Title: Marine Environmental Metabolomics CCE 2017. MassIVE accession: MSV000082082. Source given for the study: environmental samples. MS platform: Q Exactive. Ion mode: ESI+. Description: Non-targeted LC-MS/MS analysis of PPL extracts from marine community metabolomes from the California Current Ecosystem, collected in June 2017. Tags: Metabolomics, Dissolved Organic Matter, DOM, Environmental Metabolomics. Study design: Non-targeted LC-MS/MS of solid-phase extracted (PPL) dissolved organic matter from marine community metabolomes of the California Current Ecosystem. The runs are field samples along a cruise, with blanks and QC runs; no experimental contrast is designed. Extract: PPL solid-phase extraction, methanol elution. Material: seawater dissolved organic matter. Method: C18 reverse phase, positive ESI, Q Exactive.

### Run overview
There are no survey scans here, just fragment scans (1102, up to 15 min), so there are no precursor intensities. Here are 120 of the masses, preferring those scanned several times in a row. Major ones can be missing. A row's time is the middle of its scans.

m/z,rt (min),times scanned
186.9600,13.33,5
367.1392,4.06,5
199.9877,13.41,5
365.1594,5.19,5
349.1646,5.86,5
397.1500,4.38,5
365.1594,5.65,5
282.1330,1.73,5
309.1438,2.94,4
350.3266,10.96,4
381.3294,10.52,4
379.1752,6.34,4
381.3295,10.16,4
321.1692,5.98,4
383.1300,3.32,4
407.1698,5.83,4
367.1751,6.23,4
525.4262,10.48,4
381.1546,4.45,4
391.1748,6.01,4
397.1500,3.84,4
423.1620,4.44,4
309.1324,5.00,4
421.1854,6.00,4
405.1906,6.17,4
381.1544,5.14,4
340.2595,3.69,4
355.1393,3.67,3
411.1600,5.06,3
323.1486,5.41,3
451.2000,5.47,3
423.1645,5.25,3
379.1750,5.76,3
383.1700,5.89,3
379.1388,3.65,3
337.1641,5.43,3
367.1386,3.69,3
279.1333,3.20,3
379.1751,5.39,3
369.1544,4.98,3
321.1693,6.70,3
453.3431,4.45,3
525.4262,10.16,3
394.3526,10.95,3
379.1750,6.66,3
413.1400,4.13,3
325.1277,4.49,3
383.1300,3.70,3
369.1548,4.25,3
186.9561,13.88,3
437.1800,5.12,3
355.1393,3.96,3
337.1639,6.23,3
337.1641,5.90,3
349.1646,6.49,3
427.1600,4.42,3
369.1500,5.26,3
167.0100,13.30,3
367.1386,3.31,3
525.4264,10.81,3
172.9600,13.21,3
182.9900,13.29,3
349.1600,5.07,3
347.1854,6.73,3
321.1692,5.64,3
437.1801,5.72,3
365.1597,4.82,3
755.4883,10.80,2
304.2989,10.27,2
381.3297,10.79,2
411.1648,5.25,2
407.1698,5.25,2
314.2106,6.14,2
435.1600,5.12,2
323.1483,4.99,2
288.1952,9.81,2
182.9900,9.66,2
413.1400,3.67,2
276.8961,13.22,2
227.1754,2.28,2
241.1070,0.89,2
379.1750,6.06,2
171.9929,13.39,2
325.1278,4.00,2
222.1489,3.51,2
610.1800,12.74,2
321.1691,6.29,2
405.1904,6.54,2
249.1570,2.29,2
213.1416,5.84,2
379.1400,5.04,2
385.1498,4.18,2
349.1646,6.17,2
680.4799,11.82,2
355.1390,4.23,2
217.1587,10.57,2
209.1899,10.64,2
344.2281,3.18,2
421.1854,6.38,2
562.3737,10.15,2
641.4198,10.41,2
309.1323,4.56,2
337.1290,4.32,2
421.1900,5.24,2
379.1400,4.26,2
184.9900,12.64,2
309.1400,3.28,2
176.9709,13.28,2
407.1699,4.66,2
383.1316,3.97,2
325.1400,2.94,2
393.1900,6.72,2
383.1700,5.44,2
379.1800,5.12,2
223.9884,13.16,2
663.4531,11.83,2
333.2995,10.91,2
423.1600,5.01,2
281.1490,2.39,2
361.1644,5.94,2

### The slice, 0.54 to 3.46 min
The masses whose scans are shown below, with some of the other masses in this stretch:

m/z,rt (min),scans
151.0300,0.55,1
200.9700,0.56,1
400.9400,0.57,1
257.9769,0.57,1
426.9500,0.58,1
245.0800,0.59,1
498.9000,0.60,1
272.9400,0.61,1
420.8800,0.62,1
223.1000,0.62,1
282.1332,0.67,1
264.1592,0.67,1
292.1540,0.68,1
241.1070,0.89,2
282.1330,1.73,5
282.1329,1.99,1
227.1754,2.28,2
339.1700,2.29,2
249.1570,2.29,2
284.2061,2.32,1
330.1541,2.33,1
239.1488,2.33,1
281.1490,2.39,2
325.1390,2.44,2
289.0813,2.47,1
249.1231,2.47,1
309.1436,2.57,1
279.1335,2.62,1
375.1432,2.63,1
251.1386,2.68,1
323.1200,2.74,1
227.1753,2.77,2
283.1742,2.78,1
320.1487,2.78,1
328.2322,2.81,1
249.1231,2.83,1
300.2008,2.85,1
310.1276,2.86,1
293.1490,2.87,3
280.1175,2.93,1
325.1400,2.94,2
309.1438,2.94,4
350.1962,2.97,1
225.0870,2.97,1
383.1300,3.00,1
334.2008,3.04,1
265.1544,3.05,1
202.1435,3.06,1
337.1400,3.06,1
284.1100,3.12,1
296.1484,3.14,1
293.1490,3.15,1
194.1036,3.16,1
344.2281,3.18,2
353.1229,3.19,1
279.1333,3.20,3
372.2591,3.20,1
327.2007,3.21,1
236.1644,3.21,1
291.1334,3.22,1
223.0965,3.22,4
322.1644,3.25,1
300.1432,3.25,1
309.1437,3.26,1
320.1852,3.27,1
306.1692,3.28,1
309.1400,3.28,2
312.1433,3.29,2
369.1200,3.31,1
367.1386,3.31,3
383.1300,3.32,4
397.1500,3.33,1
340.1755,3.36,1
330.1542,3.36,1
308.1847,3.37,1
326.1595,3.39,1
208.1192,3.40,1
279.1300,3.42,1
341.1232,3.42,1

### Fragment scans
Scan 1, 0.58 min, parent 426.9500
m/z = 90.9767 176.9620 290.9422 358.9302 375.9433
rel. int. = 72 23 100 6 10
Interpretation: Reads as inorganic or metal-containing ion. Estimated probability 0.80.

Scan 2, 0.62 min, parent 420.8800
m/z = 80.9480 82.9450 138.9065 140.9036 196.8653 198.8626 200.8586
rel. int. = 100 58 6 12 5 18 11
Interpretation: Reads as inorganic or metal-containing ion. Estimated probability 0.80.

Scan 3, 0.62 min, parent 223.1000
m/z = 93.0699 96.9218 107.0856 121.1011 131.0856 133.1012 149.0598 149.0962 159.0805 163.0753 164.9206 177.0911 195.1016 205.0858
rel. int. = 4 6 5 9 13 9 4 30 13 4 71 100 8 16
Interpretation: Small ions: 133.1012 C10H13+, 131.0856 C10H11+, 121.1011 C9H13+. Formula: undetermined. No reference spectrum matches.

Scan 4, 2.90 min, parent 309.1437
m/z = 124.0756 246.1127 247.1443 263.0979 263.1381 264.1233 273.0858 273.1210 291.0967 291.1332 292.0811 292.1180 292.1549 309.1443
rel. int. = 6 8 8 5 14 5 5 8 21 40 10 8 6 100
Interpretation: The ion is C15H21N2O5+. Estimated probability 0.99.
Peak formulas, by exact mass: 124.0756 C7H10NO+ | 246.1127 C14H16NO3+ (CH5NO2 lost) | 247.1443 C14H19N2O2+ (CH2O3 lost) | 264.1233 C14H18NO4+ (CH3NO lost) | 291.1332 C15H19N2O4+ (H2O lost) | 292.1180 C15H18NO5+ (NH3 lost) | 309.1443 C15H21N2O5+ (precursor)

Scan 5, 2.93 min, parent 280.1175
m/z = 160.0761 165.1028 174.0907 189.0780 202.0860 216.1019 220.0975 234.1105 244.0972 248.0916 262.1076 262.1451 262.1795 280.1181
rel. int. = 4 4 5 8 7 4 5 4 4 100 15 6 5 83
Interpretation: The ion is C14H18NO5+. Estimated probability 1.00.
Peak formulas, by exact mass: 174.0907 C11H12NO+ | 202.0860 C12H12NO2+ (C2H6O3 lost) | 216.1019 C13H14NO2+ (CH2O2 + H2O lost) | 220.0975 C12H14NO3+ (C2H4O2 lost) | 248.0916 C13H14NO4+ (CH4O lost) | 262.1076 C14H16NO4+ (H2O lost) | 280.1181 C14H18NO5+ (precursor)

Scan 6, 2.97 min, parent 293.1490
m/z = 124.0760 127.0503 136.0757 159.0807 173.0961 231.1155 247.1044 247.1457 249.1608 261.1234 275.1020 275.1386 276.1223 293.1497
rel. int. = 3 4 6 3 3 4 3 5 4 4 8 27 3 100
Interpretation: C15H21N2O4+; most likely C15H20N2O4 as [M+H]+. No structure assigned. Estimated probability 0.77.
Chance of each structure for C15H20N2O4 [M+H]+: 0.17 Epiderstatin, CC1CC(C)C(O)=NC1=CC(=O)CC1CC(=O)N=C(O)C1 | 0.07 Bripiodionen, CC(C)C1OC(=C2C(=O)C(CC(N)=O)N=C2O)C=CC1C | 0.76 not listed
Peak formulas, by exact mass: 124.0760 C7H10NO+ | 127.0503 C5H7N2O2+ | 136.0757 C8H10NO+ | 159.0807 C11H11O+ | 173.0961 C12H13O+ | 249.1608 C14H21N2O2+ (CO2 lost) | 261.1234 C14H17N2O3+ (CH4O lost) | 275.1386 C15H19N2O3+ (H2O lost) | 276.1223 C15H18NO4+ (NH3 lost) | 293.1497 C15H21N2O4+ (precursor)

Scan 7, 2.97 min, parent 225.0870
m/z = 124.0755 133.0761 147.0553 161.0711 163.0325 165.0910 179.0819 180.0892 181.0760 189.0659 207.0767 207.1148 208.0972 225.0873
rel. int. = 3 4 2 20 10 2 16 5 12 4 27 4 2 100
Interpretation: C10H13N2O4+; most likely C10H12N2O4 as [M+H]+. No structure assigned. Estimated probability 0.91.
Peak formulas, by exact mass: 124.0755 C7H10NO+ | 133.0761 C8H9N2+ (C2H4O4 lost) | 147.0553 C8H7N2O+ (C2H6O3 lost) | 161.0711 C9H9N2O+ (CH2O2 + H2O lost) | 179.0819 C9H11N2O2+ (CH2O2 lost) | 180.0892 C9H12N2O2+• | 189.0659 C10H9N2O2+ (2 H2O lost) | 207.0767 C10H11N2O3+ (H2O lost) | 225.0873 C10H13N2O4+ (precursor)

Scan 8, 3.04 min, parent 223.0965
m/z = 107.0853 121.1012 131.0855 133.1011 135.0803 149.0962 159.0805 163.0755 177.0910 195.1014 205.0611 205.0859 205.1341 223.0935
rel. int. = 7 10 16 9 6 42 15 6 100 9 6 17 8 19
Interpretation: Level 3: related to the [M+H]+ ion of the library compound, CC(C(=O)O)=C1CCC2(C)CCC(=O)C(C)C2C1=O, with -C3H6 (-42.0470 Da). Formula C12H14O4, [M+H]+. Treat the relationship as a lead only.
Peak formulas, by exact mass: 107.0853 C8H11+ | 121.1012 C9H13+ | 131.0855 C10H11+ (C2H4O4 lost) | 133.1011 C10H13+ (C2H2O4 lost) | 135.0803 C9H11O+ (C3H4O3 lost) | 149.0962 C10H13O+ (C2H2O3 lost) | 159.0805 C11H11O+ (CH2O2 + H2O lost) | 163.0755 C10H11O2+ (C2H4O2 lost) | 177.0910 C11H13O2+ (CH2O2 lost) | 195.1014 C11H15O3+ (CO lost) | 205.0859 C12H13O3+ (H2O lost)

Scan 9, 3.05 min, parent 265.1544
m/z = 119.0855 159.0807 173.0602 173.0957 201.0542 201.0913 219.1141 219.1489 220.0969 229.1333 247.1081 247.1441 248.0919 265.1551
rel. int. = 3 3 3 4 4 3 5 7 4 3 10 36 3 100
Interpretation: The ion is C14H21N2O3+. Estimated probability 1.00.
Peak formulas, by exact mass: 119.0855 C9H11+ | 159.0807 C11H11O+ | 173.0602 C11H9O2+ | 173.0957 C12H13O+ (C2H8N2O2 lost) | 201.0913 C13H13O2+ | 219.1489 C13H19N2O+ (CH2O2 lost) | 220.0969 C12H14NO3+ (C2H7N lost) | 229.1333 C14H17N2O+ (2 H2O lost) | 247.1441 C14H19N2O2+ (H2O lost) | 265.1551 C14H21N2O3+ (precursor)

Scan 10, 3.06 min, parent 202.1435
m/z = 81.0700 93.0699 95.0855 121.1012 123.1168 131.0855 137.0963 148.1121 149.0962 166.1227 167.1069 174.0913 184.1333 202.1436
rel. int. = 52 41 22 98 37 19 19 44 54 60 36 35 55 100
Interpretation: C10H20NO3+; most likely C10H19NO3 as [M+H]+. No structure assigned. Estimated probability 0.93.
Peak formulas, by exact mass: 81.0700 C6H9+ | 93.0699 C7H9+ | 95.0855 C7H11+ | 121.1012 C9H13+ | 123.1168 C9H15+ (CH5NO3 lost) | 131.0855 C10H11+ | 137.0963 C9H13O+ | 148.1121 C10H14N+ (3 H2O lost) | 149.0962 C10H13O+ (2 H2O + NH3 lost) | 166.1227 C10H16NO+ (2 H2O lost) | 167.1069 C10H15O2+ (H2O + NH3 lost) | 184.1333 C10H18NO2+ (H2O lost) | 202.1436 C10H20NO3+ (precursor)

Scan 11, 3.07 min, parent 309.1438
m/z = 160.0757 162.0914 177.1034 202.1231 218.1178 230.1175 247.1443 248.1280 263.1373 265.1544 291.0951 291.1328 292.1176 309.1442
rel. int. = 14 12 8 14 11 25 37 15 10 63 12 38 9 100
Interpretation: The ion is C15H21N2O5+. Estimated probability 1.00.
Peak formulas, by exact mass: 160.0757 C10H10NO+ | 162.0914 C10H12NO+ | 202.1231 C13H16NO+ | 218.1178 C13H16NO2+ (C2H5NO3 lost) | 230.1175 C14H16NO2+ (CH5NO3 lost) | 247.1443 C14H19N2O2+ (CH2O3 lost) | 248.1280 C14H18NO3+ (CH3NO2 lost) | 265.1544 C14H21N2O3+ (CO2 lost) | 292.1176 C15H18NO5+ (NH3 lost) | 309.1442 C15H21N2O5+ (precursor)

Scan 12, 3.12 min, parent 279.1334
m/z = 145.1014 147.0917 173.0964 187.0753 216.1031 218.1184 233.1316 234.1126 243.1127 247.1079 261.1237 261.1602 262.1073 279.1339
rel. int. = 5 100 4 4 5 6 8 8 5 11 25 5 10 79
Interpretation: The ion is C14H19N2O4+. Estimated probability 0.95.
Peak formulas, by exact mass: 145.1014 C11H13+ | 147.0917 C9H11N2+ | 173.0964 C12H13O+ | 187.0753 C12H11O2+ (C2H8N2O2 lost) | 218.1184 C13H16NO2+ (CH3NO2 lost) | 234.1126 C13H16NO3+ (CH3NO lost) | 243.1127 C14H15N2O2+ (2 H2O lost) | 247.1079 C13H15N2O3+ (CH4O lost) | 261.1237 C14H17N2O3+ (H2O lost) | 262.1073 C14H16NO4+ (NH3 lost) | 279.1339 C14H19N2O4+ (precursor)

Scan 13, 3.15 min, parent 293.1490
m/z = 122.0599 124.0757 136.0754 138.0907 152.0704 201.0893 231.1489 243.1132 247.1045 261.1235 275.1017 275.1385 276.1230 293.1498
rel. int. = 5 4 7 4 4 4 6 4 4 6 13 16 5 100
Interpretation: The ion is C15H21N2O4+. Estimated probability 0.97.
Peak formulas, by exact mass: 122.0599 C7H8NO+ | 124.0757 C7H10NO+ | 136.0754 C8H10NO+ | 138.0907 C8H12NO+ | 152.0704 C8H10NO2+ | 231.1489 C14H19N2O+ (CH2O3 lost) | 243.1132 C14H15N2O2+ | 261.1235 C14H17N2O3+ (CH4O lost) | 275.1385 C15H19N2O3+ (H2O lost) | 276.1230 C15H18NO4+ (NH3 lost) | 293.1498 C15H21N2O4+ (precursor)

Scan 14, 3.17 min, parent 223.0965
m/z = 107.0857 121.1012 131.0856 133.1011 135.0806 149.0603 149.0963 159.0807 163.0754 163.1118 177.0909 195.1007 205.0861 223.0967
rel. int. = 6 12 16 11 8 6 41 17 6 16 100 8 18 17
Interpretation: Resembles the [M+H]+ spectrum of a known compound (CC(C(=O)O)=C1CCC2(C)CCC(=O)C(C)C2C1=O, m/z 265.1434); the precursor differs by -C3H6. Ion C12H15O4+, neutral C12H14O4. The formula is firmer than the structure.
Peak formulas, by exact mass: 107.0857 C8H11+ | 121.1012 C9H13+ | 131.0856 C10H11+ (C2H4O4 lost) | 133.1011 C10H13+ (C2H2O4 lost) | 135.0806 C9H11O+ (C3H4O3 lost) | 149.0603 C9H9O2+ (C3H6O2 lost) | 149.0963 C10H13O+ (C2H2O3 lost) | 159.0807 C11H11O+ (CH2O2 + H2O lost) | 163.0754 C10H11O2+ (C2H4O2 lost) | 177.0909 C11H13O2+ (CH2O2 lost) | 195.1007 C11H15O3+ (CO lost) | 205.0861 C12H13O3+ (H2O lost) | 223.0967 C12H15O4+ (precursor)

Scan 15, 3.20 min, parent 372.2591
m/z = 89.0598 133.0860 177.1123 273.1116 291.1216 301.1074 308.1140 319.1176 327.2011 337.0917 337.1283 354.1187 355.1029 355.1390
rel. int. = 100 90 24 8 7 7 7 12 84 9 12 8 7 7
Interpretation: C16H38NO8+; most likely C16H34O8 as [M+NH4]+. No structure assigned. Estimated probability 0.94. Likely class: Organooxygen compounds.
Chance of each structure for C16H34O8 [M+NH4]+: 0.20 CCOCCOCCOCCOCCOCCOCCOCCO | 0.80 not listed
Peak formulas, by exact mass: 89.0598 C4H9O2+ | 133.0860 C6H13O3+ | 177.1123 C8H17O4+ | 327.2011 C14H31O8+ (C2H7N lost)

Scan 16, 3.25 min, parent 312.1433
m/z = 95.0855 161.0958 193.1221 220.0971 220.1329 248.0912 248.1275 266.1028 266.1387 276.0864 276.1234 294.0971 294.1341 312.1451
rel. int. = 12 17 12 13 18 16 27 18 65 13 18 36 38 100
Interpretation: C15H22NO6+; most likely C15H21NO6 as [M+H]+. No structure assigned. Estimated probability 0.97.
Chance of each structure for C15H21NO6 [M+H]+: 0.11 Domoic acid, CC(=CC=CC(C)C(=O)O)C1CNC(C(=O)O)C1CC(=O)O | 0.89 not listed
Peak formulas, by exact mass: 95.0855 C7H11+ | 161.0958 C11H13O+ | 193.1221 C12H17O2+ | 220.0971 C12H14NO3+ (C3H8O3 lost) | 220.1329 C13H18NO2+ (C2H4O4 lost) | 248.0912 C13H14NO4+ | 248.1275 C14H18NO3+ (CH2O2 + H2O lost) | 266.1028 C13H16NO5+ (C2H6O lost) | 266.1387 C14H20NO4+ (CH2O2 lost) | 276.1234 C15H18NO4+ (2 H2O lost) | 294.1341 C15H20NO5+ (H2O lost) | 312.1451 C15H22NO6+ (precursor)

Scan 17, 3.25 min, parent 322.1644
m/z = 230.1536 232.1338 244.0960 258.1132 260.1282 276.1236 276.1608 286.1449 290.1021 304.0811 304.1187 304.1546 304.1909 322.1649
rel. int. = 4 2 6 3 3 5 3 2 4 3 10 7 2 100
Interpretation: C17H24NO5+; most likely C17H23NO5 as [M+H]+. No structure assigned. Estimated probability 0.88.
Peak formulas, by exact mass: 230.1536 C15H20NO+ (C2H4O4 lost) | 232.1338 C14H18NO2+ (C3H6O3 lost) | 244.0960 C14H14NO3+ | 258.1132 C15H16NO3+ | 260.1282 C15H18NO3+ (C2H6O2 lost) | 276.1236 C15H18NO4+ (C2H6O lost) | 286.1449 C17H20NO3+ (2 H2O lost) | 304.1546 C17H22NO4+ (H2O lost) | 322.1649 C17H24NO5+ (precursor)

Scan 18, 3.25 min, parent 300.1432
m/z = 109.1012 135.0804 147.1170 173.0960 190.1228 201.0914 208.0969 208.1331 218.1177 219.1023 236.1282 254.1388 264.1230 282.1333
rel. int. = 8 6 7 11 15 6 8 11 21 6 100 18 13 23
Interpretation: C14H22NO6+; most likely C14H21NO6 as [M+H]+. No structure assigned. Estimated probability 0.81.
Peak formulas, by exact mass: 109.1012 C8H13+ | 135.0804 C9H11O+ | 147.1170 C11H15+ | 173.0960 C12H13O+ | 190.1228 C12H16NO+ | 201.0914 C13H13O2+ | 208.0969 C11H14NO3+ (C3H8O3 lost) | 208.1331 C12H18NO2+ (C2H4O4 lost) | 218.1177 C13H16NO2+ | 219.1023 C13H15O3+ | 236.1282 C13H18NO3+ (CH2O2 + H2O lost) | 254.1388 C13H20NO4+ (CH2O2 lost) | 264.1230 C14H18NO4+ (2 H2O lost) | 282.1333 C14H20NO5+ (H2O lost)

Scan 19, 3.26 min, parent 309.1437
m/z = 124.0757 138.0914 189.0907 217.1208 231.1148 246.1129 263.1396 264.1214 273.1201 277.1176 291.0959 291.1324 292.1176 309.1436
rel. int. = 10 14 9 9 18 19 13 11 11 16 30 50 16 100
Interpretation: The ion is C15H21N2O5+. This scan alone may not settle the call. Estimated probability 0.97.
Peak formulas, by exact mass: 124.0757 C7H10NO+ | 138.0914 C8H12NO+ | 189.0907 C12H13O2+ | 246.1129 C14H16NO3+ (CH5NO2 lost) | 263.1396 C14H19N2O3+ (CH2O2 lost) | 277.1176 C14H17N2O4+ (CH4O lost) | 292.1176 C15H18NO5+ (NH3 lost) | 309.1436 C15H21N2O5+ (precursor)

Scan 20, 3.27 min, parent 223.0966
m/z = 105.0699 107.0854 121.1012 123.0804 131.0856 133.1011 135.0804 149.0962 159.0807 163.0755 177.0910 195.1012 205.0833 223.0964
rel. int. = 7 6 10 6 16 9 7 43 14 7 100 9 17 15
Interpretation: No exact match. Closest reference: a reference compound, CC(C(=O)O)=C1CCC2(C)CCC(=O)C(C)C2C1=O ([M+H]+ 265.1434), shifted by -42.0470 (-C3H6). Ion C12H15O4+, neutral C12H14O4. The formula is firmer than the structure.
Peak formulas, by exact mass: 105.0699 C8H9+ | 107.0854 C8H11+ | 121.1012 C9H13+ | 123.0804 C8H11O+ | 131.0856 C10H11+ (C2H4O4 lost) | 133.1011 C10H13+ (C2H2O4 lost) | 135.0804 C9H11O+ (C3H4O3 lost) | 149.0962 C10H13O+ (C2H2O3 lost) | 159.0807 C11H11O+ (CH2O2 + H2O lost) | 163.0755 C10H11O2+ (C2H4O2 lost) | 177.0910 C11H13O2+ (CH2O2 lost) | 195.1012 C11H15O3+ (CO lost) | 223.0964 C12H15O4+ (precursor)

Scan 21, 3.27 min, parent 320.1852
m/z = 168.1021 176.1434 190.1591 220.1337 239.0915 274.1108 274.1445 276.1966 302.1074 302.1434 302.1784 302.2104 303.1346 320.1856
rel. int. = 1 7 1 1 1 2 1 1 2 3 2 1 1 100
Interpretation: C18H26NO4+; most likely C18H25NO4 as [M+H]+. No structure assigned.

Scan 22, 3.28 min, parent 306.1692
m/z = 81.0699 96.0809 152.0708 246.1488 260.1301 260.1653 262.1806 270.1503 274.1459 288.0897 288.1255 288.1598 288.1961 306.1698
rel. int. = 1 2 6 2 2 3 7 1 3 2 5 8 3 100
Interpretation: Best ion formula, uncertain: C17H24NO4+. Estimated probability 0.88.
Peak formulas, by exact mass: 81.0699 C6H9+ | 96.0809 C6H10N+ | 152.0708 C8H10NO2+ | 246.1488 C15H20NO2+ (C2H4O2 lost) | 260.1653 C16H22NO2+ (CH2O2 lost) | 262.1806 C16H24NO2+ (CO2 lost) | 288.1598 C17H22NO3+ (H2O lost) | 306.1698 C17H24NO4+ (precursor)

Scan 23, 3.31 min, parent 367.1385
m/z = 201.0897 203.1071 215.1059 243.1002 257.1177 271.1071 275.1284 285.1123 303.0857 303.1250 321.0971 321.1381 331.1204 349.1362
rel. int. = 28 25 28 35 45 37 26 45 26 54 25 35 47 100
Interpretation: Mass differences fit C2H6O to 321.0971. Formula: undetermined. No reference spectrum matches.

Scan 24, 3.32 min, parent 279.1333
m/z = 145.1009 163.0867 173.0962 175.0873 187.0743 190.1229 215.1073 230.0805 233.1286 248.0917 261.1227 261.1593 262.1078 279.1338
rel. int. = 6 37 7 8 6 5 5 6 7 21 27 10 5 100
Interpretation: The ion is C14H19N2O4+. Estimated probability 0.95.
Peak formulas, by exact mass: 145.1009 C11H13+ | 163.0867 C9H11N2O+ | 173.0962 C12H13O+ | 175.0873 C10H11N2O+ | 190.1229 C12H16NO+ (C2H3NO3 lost) | 230.0805 C13H12NO3+ | 233.1286 C13H17N2O2+ (CH2O2 lost) | 248.0917 C13H14NO4+ (CH5N lost) | 261.1227 C14H17N2O3+ (H2O lost) | 262.1078 C14H16NO4+ (NH3 lost) | 279.1338 C14H19N2O4+ (precursor)

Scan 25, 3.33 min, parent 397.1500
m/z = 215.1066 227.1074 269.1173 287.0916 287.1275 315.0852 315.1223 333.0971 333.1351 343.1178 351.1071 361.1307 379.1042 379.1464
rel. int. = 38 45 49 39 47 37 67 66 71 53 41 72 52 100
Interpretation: Mass differences fit 3 H2O to 343.1178, CH2O2 + H2O to 333.1351. Formula: undetermined. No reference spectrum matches.

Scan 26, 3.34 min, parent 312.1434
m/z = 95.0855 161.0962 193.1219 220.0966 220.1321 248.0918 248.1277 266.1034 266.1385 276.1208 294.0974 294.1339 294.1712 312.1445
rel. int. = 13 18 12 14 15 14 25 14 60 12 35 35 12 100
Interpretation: C15H22NO6+; most likely C15H21NO6 as [M+H]+. No structure assigned. Estimated probability 0.98.
Chance of each structure for C15H21NO6 [M+H]+: 0.11 Domoic acid, CC(=CC=CC(C)C(=O)O)C1CNC(C(=O)O)C1CC(=O)O | 0.89 not listed
Peak formulas, by exact mass: 95.0855 C7H11+ | 161.0962 C11H13O+ | 193.1219 C12H17O2+ | 220.0966 C12H14NO3+ (C3H8O3 lost) | 248.0918 C13H14NO4+ | 248.1277 C14H18NO3+ (CH2O2 + H2O lost) | 266.1034 C13H16NO5+ (C2H6O lost) | 266.1385 C14H20NO4+ (CH2O2 lost) | 294.1339 C15H20NO5+ (H2O lost) | 312.1445 C15H22NO6+ (precursor)

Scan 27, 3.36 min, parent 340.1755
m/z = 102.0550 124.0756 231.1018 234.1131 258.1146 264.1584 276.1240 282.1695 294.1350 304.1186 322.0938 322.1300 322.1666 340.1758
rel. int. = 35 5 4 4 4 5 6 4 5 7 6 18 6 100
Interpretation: Best ion formula, uncertain: C17H26NO6+. This scan alone may not settle the call. Estimated probability 0.78.
Peak formulas, by exact mass: 231.1018 C14H15O3+ | 234.1131 C13H16NO3+ | 276.1240 C15H18NO4+ | 282.1695 C15H24NO4+ (C2H2O2 lost) | 340.1758 C17H26NO6+ (precursor)

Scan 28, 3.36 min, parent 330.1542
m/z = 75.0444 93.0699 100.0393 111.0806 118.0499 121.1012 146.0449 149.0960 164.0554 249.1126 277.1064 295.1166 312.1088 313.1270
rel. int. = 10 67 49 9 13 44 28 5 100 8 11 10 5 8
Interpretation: The ion is C15H24NO7+. Estimated probability 1.00.
Peak formulas, by exact mass: 75.0444 C3H7O2+ | 93.0699 C7H9+ | 100.0393 C4H6NO2+ | 111.0806 C7H11O+ | 118.0499 C4H8NO3+ | 121.1012 C9H13+ | 146.0449 C5H8NO4+ | 149.0960 C10H13O+ | 164.0554 C5H10NO5+ | 249.1126 C14H17O4+ | 277.1064 C15H17O5+ (2 H2O + NH3 lost)

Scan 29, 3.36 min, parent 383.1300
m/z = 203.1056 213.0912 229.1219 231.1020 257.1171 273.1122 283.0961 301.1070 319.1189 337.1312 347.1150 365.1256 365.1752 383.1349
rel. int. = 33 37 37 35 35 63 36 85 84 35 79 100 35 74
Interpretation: Likely calcium adduct ion: CaC18H28O4Cl+. Estimated probability 0.62.

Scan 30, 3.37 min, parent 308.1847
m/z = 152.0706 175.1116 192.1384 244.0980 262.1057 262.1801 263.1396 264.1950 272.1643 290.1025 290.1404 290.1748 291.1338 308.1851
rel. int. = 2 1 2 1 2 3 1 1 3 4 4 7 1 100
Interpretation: Best ion formula, uncertain: C17H26NO4+. Estimated probability 0.56.
Peak formulas, by exact mass: 152.0706 C8H10NO2+ | 175.1116 C12H15O+ | 192.1384 C12H18NO+ | 262.1801 C16H24NO2+ (CH2O2 lost) | 264.1950 C16H26NO2+ (CO2 lost) | 272.1643 C17H22NO2+ (2 H2O lost) | 290.1748 C17H24NO3+ (H2O lost) | 308.1851 C17H26NO4+ (precursor)

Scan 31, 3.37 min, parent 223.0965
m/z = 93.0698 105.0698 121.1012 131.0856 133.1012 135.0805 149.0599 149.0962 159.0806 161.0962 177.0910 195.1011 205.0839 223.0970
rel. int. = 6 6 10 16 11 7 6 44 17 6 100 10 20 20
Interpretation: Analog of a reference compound (CC(C(=O)O)=C1CCC2(C)CCC(=O)C(C)C2C1=O); mass difference -42.0470, -C3H6. That gives C12H14O4 ([M+H]+). Treat the relationship as a lead only.
Peak formulas, by exact mass: 93.0698 C7H9+ | 105.0698 C8H9+ | 121.1012 C9H13+ | 131.0856 C10H11+ (C2H4O4 lost) | 133.1012 C10H13+ (C2H2O4 lost) | 135.0805 C9H11O+ (C3H4O3 lost) | 149.0599 C9H9O2+ (C3H6O2 lost) | 149.0962 C10H13O+ (C2H2O3 lost) | 159.0806 C11H11O+ (CH2O2 + H2O lost) | 161.0962 C11H13O+ (CH2O3 lost) | 177.0910 C11H13O2+ (CH2O2 lost) | 195.1011 C11H15O3+ (CO lost) | 223.0970 C12H15O4+ (precursor)

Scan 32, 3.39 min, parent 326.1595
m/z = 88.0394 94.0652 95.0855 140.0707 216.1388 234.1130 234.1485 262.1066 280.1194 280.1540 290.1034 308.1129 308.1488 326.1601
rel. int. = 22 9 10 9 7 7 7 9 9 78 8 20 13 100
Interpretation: C16H24NO6+; most likely C16H23NO6 as [M+H]+. No structure assigned. Estimated probability 0.97.
Peak formulas, by exact mass: 88.0394 C3H6NO2+ | 94.0652 C6H8N+ | 95.0855 C7H11+ | 140.0707 C7H10NO2+ | 216.1388 C14H18NO+ | 234.1130 C13H16NO3+ (C3H8O3 lost) | 234.1485 C14H20NO2+ (C2H4O4 lost) | 262.1066 C14H16NO4+ | 280.1540 C15H22NO4+ (CH2O2 lost) | 308.1488 C16H22NO5+ (H2O lost) | 326.1601 C16H24NO6+ (precursor)

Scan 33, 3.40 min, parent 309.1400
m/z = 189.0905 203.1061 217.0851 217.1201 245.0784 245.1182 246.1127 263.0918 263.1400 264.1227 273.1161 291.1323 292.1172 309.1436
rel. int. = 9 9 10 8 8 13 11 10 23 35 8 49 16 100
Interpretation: Likely calcium adduct ion: CaC10H27N3O3S+. Estimated probability 0.53.

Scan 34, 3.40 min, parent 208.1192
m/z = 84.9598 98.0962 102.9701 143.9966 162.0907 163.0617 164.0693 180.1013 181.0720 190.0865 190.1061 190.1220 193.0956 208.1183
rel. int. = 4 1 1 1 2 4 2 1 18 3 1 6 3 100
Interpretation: Best ion formula, uncertain: C9H14N5O+. This spectrum alone may not be enough to confirm it.

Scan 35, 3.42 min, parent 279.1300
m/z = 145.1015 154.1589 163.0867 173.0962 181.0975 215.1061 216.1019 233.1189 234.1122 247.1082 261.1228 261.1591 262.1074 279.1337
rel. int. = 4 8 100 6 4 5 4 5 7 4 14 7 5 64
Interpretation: Small ions: 154.1589 C10H20N+. Candidate ion formulas, none certain: C9H19N4O6+ 0.10. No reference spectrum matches.

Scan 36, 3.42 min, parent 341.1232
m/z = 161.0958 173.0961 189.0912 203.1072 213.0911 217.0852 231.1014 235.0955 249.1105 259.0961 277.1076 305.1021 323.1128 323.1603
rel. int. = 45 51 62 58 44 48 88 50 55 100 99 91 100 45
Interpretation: C16H21O8+; most likely C16H20O8 as [M+H]+. No structure assigned. Estimated probability 0.95.
Peak formulas, by exact mass: 161.0958 C11H13O+ | 173.0961 C12H13O+ | 189.0912 C12H13O2+ | 203.1072 C13H15O2+ | 213.0911 C14H13O2+ | 217.0852 C13H13O3+ | 231.1014 C14H15O3+ | 259.0961 C15H15O4+ | 277.1076 C15H17O5+ (CH2O2 + H2O lost) | 305.1021 C16H17O6+ (2 H2O lost) | 323.1128 C16H19O7+ (H2O lost)

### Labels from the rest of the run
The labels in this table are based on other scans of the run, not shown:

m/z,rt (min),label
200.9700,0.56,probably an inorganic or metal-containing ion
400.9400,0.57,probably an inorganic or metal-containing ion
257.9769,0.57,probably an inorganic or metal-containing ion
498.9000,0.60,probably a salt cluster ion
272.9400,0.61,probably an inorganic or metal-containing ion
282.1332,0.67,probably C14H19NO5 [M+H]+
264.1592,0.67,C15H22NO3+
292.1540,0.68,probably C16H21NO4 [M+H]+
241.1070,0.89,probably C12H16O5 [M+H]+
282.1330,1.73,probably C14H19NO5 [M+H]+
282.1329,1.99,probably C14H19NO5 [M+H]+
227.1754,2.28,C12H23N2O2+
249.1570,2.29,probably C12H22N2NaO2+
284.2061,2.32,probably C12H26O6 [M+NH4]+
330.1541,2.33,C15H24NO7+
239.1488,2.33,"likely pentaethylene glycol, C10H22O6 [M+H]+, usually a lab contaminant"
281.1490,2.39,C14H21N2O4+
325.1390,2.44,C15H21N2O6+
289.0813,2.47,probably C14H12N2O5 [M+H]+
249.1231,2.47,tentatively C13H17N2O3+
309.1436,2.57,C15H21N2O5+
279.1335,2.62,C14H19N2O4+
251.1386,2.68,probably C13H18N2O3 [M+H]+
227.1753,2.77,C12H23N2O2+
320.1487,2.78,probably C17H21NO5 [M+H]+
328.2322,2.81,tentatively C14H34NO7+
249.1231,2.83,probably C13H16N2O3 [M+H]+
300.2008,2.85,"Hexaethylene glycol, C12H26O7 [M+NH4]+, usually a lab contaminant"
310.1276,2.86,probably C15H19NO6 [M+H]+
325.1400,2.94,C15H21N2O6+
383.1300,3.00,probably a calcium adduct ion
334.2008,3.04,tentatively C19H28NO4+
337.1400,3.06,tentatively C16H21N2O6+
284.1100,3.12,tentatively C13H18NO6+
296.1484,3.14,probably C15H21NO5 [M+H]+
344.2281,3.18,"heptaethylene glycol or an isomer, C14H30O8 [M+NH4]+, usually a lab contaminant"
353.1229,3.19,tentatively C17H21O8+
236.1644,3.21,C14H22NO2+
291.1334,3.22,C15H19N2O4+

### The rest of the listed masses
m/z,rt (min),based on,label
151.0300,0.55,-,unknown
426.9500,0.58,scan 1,probably an inorganic or metal-containing ion
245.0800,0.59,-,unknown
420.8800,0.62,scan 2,probably an inorganic or metal-containing ion
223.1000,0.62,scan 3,unknown
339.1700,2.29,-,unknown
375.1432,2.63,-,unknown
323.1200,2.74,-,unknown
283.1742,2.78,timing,"probably [M+H]+ of the molecule that gives 300.2008 (Hexaethylene glycol), usually a lab contaminant"
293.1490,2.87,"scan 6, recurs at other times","probably C15H20N2O4 [M+H]+ (perhaps background, or a peak's tail)"
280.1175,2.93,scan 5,C14H18NO5+
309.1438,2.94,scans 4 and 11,C15H21N2O5+
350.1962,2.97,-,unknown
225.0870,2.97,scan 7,probably C10H12N2O4 [M+H]+
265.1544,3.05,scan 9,C14H21N2O3+
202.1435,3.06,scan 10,probably C10H19NO3 [M+H]+
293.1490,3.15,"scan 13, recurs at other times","C15H21N2O4+ (perhaps background, or a peak's tail)"
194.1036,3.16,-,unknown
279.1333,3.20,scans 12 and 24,C14H19N2O4+
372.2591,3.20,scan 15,probably C16H34O8 [M+NH4]+
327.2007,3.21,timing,"probably [M+H]+ of the molecule that gives 344.2281 (heptaethylene glycol or an isomer), usually a lab contaminant"
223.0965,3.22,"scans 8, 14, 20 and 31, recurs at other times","probably C12H14O4 [M+H]+ (perhaps background, or a peak's tail)"
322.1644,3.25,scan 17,probably C17H23NO5 [M+H]+
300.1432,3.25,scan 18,probably C14H21NO6 [M+H]+
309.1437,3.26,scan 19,probably C15H21N2O5+
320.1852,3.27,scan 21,probably C18H25NO4 [M+H]+
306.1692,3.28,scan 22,tentatively C17H24NO4+
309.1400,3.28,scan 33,probably a calcium adduct ion
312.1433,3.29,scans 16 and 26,probably C15H21NO6 [M+H]+
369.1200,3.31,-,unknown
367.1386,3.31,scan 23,unknown
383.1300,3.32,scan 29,probably a calcium adduct ion
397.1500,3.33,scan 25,unknown
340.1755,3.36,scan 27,tentatively C17H26NO6+
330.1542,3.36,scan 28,C15H24NO7+
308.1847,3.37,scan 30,tentatively C17H26NO4+
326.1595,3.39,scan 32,probably C16H23NO6 [M+H]+
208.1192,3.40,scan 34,tentatively C9H14N5O+
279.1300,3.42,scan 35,unknown
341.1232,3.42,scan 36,probably C16H20O8 [M+H]+

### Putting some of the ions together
- At 2.85 min, 2 masses probably come from one molecule, Hexaethylene glycol (C12H26O7), usually a lab contaminant: 300.2008 [M+NH4]+ and 283.1742 [M+H]+.
- At 3.18 min, 2 masses probably come from one molecule, heptaethylene glycol or an isomer (C14H30O8), usually a lab contaminant: 344.2281 [M+NH4]+ and 327.2007 [M+H]+.